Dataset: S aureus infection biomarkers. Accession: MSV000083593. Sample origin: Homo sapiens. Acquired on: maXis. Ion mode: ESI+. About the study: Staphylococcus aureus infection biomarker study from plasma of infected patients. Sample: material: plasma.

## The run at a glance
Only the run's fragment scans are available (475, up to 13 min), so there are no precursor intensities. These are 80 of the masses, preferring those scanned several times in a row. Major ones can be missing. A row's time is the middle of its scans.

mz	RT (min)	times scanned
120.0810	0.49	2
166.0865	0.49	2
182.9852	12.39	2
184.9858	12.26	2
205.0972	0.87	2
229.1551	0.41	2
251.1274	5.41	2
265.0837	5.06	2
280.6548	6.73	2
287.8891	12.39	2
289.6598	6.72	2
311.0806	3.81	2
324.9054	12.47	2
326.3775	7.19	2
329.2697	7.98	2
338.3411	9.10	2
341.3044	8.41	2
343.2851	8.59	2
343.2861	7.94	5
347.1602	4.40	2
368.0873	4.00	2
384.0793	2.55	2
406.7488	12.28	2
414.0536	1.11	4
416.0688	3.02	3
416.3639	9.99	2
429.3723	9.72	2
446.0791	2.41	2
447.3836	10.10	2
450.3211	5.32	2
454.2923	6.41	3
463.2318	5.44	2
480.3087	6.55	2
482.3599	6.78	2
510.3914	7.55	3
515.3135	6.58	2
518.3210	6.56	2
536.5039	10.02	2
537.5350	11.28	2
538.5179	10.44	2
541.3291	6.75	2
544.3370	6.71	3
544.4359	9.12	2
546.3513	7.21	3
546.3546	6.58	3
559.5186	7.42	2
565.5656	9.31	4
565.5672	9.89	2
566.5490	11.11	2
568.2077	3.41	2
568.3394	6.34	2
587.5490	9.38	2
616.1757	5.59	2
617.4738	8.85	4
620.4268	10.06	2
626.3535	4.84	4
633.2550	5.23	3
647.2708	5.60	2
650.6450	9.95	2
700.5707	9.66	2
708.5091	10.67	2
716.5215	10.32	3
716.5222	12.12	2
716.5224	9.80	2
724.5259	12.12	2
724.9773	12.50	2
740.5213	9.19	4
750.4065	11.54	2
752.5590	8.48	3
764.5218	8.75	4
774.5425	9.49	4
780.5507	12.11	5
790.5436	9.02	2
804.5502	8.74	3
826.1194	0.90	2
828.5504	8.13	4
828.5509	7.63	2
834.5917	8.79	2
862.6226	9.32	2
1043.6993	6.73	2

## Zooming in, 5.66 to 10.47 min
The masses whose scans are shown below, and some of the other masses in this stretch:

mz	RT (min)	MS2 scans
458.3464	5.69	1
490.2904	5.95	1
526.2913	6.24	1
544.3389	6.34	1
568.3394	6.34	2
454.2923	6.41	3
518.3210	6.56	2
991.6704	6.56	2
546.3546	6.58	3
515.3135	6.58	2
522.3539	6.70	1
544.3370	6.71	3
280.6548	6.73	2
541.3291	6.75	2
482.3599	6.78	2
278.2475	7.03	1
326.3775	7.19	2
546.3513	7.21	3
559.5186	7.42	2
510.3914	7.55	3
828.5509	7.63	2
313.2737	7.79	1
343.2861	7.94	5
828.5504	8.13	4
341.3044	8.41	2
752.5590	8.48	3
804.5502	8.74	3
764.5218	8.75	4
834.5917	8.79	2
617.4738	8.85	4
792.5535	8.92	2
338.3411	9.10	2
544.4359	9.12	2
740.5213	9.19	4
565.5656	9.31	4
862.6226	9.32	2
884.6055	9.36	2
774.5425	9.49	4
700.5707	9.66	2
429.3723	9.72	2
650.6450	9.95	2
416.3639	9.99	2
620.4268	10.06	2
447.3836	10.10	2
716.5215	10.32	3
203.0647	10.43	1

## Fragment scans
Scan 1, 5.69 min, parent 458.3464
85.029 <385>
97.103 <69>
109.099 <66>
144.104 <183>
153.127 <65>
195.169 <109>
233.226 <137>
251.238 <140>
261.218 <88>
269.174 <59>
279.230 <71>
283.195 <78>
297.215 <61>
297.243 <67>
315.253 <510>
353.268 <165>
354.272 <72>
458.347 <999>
Composition C25H48NO6+; not identified further. (p = 0.98).
Fragment ions:
458.347 = C25H48NO6+ precursor
353.268 = C21H37O4+
315.253 = C18H35O4+
297.243 = C18H33O3+
279.230 = C18H31O2+
269.174 = C15H25O4+
251.238 = C17H31O+
233.226 = C17H29+
153.127 = C10H17O+
85.029 = C4H5O2+

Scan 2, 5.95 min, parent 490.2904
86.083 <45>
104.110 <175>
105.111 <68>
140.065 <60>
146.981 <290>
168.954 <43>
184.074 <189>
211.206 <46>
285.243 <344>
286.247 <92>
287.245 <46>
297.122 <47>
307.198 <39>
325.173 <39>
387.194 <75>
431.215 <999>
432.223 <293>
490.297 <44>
C22H46NO7P, [M+Na]+: LPC 14:0 or an isomer (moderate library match). Class: lysophosphatidylcholine.
Fragment ions:
490.297 = C22H46NNaO7P+ precursor
431.215 = C19H37NaO7P+
285.243 = C17H33O3+
146.981 = C2H5NaO4P+

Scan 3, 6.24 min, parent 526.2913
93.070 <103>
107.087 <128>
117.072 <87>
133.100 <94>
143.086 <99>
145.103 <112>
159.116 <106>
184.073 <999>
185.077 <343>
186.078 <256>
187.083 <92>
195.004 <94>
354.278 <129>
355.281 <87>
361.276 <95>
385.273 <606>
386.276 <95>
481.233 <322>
Composition C27H45NO7P+; not identified further. (p = 1.00). Class: Glycerophospholipids.
Fragment ions:
481.233 = C25H38O7P+
385.273 = C25H37O3+
361.276 = C23H37O3+
184.073 = C5H15NO4P+
159.116 = C12H15+
143.086 = C11H11+
133.100 = C10H13+
93.070 = C7H9+

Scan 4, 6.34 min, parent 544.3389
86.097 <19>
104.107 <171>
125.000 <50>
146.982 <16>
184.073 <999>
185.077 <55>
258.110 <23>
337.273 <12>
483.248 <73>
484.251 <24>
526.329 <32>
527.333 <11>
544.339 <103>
Lipid: LPC 20:4 (C28H50NO7P, [M+H]+). The chain is known only by its carbons and double bonds.
Fragment ions:
544.339 = C28H51NO7P+ precursor
184.073 = C5H15NO4P+
125.000 = C2H6O4P+
104.107 = C5H14NO+

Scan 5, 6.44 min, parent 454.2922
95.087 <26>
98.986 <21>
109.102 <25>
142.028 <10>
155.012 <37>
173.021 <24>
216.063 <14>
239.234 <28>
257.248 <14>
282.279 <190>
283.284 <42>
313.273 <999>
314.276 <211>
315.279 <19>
Fragments are those of a lysophosphatidylethanolamine. Mass fits LPE 16:0, C21H44NO7P, as [M+H]+. The spectrum gives chain length, not branching or attachment site.
Fragment ions:
313.273 = C19H37O3+
282.279 = C18H36NO+

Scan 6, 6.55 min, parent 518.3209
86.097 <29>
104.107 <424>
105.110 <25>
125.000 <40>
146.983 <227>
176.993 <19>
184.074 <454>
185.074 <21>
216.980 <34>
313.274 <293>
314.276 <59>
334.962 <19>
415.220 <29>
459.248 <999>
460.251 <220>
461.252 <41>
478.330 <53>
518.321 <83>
[M+Na]+ of C24H50NO7P. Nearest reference: LPC 16:0; the fit is partial. Compound class: lysophosphatidylcholine.
Fragment ions:
518.321 = C24H50NNaO7P+ precursor
459.248 = C21H41NaO7P+
415.220 = C19H37NaO6P+
313.274 = C19H37O3+
176.993 = C3H7NaO5P+
146.983 = C2H5NaO4P+
104.107 = C5H14NO+
86.097 = C5H12N+

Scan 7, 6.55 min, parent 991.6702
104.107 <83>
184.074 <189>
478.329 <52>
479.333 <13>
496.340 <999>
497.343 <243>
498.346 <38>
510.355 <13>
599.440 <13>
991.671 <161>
Elutes with scan 6, and together they fit one molecule, C24H50NO7P, as [M+Na]+ there and [2M+H]+ here. So this ion is probably C48H101N2O14P2+.
Fragment ions:
991.671 = C48H101N2O14P2+ precursor
184.074 = C5H15NO4P+
104.107 = C5H14NO+

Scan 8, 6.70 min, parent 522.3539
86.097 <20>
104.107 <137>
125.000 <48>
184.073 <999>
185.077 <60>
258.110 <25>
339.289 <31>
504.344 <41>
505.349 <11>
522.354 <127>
Level 3: LPC 18:1 | C26H52NO7P | [M+H]+.
Fragment ions:
522.354 = C26H53NO7P+ precursor
504.344 = C26H51NO6P+
184.073 = C5H15NO4P+
125.000 = C2H6O4P+
104.107 = C5H14NO+

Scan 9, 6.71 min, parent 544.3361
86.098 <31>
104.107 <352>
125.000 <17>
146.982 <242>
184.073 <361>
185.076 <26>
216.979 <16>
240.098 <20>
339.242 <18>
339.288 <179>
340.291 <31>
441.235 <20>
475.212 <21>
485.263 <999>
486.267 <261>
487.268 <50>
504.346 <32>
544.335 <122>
Comes out with scan 8, and together they fit one molecule, C26H52NO7P, as [M+H]+ there and [M+Na]+ here. The ion is then C26H52NNaO7P+.
Fragment ions:
544.335 = C26H52NNaO7P+ precursor
485.263 = C23H43NaO7P+
146.982 = C2H5NaO4P+
104.107 = C5H14NO+

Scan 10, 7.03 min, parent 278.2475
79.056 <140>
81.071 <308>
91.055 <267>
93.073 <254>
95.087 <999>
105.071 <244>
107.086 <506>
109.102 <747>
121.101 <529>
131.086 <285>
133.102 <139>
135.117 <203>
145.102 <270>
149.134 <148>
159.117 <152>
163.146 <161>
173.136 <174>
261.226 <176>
Composition C18H32NO+; not identified further. (p = 0.94).
Fragment ions:
145.102 = C11H13+
135.117 = C10H15+
133.102 = C10H13+
131.086 = C10H11+
121.101 = C9H13+
109.102 = C8H13+
107.086 = C8H11+
105.071 = C8H9+
91.055 = C7H7+

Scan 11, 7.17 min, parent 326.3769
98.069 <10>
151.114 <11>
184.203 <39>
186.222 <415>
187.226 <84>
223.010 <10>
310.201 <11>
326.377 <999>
[M]+ of C22H48N; a weak lead is Didecyl-dimethylammonium, CCCCCCCCCC[N+](C)(C)CCCCCCCCCC or something close to it. (p = 0.67). Class: Organonitrogen compounds. This scan alone may not settle the call.
Fragment ions:
326.377 = C22H48N+ precursor
186.222 = C12H28N+

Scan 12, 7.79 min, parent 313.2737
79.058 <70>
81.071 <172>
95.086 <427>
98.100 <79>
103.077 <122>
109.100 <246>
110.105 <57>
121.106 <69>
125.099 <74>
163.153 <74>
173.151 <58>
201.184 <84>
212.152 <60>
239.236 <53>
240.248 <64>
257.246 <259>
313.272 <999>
Tentative composition C19H37O3+. Another ion of the same compound would help confirm this.

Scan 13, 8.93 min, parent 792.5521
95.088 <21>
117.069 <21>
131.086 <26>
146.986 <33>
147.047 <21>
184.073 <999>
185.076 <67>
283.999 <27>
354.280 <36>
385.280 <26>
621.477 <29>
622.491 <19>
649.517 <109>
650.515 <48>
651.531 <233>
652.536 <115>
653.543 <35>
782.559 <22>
Composition C45H79NO8P+; not identified further. (p = 0.94). Class: Glycerophospholipids. This scan alone may not settle the call.
Fragment ions:
184.073 = C5H15NO4P+

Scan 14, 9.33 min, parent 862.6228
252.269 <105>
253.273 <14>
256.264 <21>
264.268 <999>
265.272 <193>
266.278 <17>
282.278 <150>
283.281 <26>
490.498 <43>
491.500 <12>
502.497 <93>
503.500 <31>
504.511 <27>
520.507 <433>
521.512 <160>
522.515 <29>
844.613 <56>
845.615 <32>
C46H87NO13, seen as [M+H]+: Hex2Cer 18:1;O2/16:0. Double-bond positions are not determined. Compound class: dihexosylceramide.
Fragment ions:
844.613 = C46H86NO12+
520.507 = C34H66NO2+
504.511 = C34H66NO+
502.497 = C34H64NO+
490.498 = C33H64NO+
282.278 = C18H36NO+
264.268 = C18H34N+
256.264 = C16H34NO+
252.269 = C17H34N+

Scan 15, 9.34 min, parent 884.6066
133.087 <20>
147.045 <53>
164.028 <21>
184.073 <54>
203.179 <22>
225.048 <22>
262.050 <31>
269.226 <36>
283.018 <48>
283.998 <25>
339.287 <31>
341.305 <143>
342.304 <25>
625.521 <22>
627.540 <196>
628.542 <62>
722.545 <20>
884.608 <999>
Appears at about the same time as scan 14, and together they fit one molecule, C46H87NO13, as [M+H]+ there and [M+Na]+ here. Probably Hex2Cer 34:1;O2, C46H87NO13, as [M+Na]+. Another ion of the same compound would help confirm this. (p = 0.80).
Fragment ions:
884.608 = C46H87NNaO13+ precursor
722.545 = C38H76NO11+
625.521 = C39H70NaO4+
341.305 = C21H41O3+
339.287 = C19H40NaO3+
283.018 = C7H9NO11+•
147.045 = C9H7O2+

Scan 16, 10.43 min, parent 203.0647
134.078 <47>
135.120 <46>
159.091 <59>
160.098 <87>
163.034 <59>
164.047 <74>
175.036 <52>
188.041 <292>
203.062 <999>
Ranked ion formulas (unconfirmed): C11H11N2S+ 0.29.

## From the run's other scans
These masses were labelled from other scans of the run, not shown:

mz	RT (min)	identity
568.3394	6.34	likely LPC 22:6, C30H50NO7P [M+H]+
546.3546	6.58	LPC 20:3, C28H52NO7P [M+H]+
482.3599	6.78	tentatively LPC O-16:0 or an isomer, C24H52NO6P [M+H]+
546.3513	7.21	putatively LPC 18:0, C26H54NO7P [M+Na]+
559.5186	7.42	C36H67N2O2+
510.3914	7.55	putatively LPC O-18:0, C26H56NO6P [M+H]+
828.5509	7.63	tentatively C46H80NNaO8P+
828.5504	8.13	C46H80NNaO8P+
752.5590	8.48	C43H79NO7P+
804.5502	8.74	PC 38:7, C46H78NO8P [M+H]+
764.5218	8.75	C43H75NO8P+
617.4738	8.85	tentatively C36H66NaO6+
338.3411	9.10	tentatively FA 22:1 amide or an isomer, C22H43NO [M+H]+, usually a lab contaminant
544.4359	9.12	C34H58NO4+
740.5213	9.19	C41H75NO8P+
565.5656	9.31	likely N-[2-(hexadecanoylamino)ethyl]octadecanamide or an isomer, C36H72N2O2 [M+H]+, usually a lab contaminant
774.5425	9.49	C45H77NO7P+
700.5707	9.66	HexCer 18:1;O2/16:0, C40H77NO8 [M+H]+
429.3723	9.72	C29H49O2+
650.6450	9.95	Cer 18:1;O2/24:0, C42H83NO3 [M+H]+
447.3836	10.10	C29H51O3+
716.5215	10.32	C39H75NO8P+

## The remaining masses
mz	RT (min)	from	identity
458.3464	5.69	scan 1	C25H48NO6+
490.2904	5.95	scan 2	tentatively LPC 14:0 or an isomer, C22H46NO7P [M+Na]+
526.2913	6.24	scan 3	C27H45NO7P+
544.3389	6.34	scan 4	LPC 20:4, C28H50NO7P [M+H]+
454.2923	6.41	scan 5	LPE 16:0, C21H44NO7P [M+H]+
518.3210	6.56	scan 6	tentatively LPC 16:0 or an isomer, C24H50NO7P [M+Na]+
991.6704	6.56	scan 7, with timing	probably [2M+H]+ of the molecule that gives 518.3210 (tentatively LPC 16:0 or an isomer)
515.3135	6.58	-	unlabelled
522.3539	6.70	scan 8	LPC 18:1, C26H52NO7P [M+H]+
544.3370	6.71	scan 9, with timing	probably [M+Na]+ of the molecule that gives 522.3539 (LPC 18:1)
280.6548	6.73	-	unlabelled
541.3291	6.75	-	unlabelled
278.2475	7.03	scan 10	C18H32NO+
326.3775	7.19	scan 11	tentatively Didecyl-dimethylammonium or an isomer, C22H48N [M]+, usually a lab contaminant
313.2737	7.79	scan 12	tentatively C19H37O3+
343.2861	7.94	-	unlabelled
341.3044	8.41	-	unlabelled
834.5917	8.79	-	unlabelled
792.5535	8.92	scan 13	probably C45H79NO8P+
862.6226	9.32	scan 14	putatively Hex2Cer 18:1;O2/16:0, C46H87NO13 [M+H]+
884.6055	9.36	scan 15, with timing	probably [M+Na]+ of the molecule that gives 862.6226 (putatively Hex2Cer 18:1;O2/16:0)
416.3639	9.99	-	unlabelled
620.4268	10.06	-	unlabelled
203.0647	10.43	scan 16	unlabelled

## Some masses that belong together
- At 6.56 min, 2 masses probably come from one molecule, tentatively LPC 16:0 or an isomer (C24H50NO7P): 518.3210 [M+Na]+ and 991.6704 [2M+H]+.
- At 6.70 min, 2 masses probably come from one molecule, LPC 18:1 (C26H52NO7P): 522.3539 [M+H]+ and 544.3370 [M+Na]+.
- At 9.32 min, 2 masses probably come from one molecule, putatively Hex2Cer 18:1;O2/16:0 (C46H87NO13): 862.6226 [M+H]+ and 884.6055 [M+Na]+.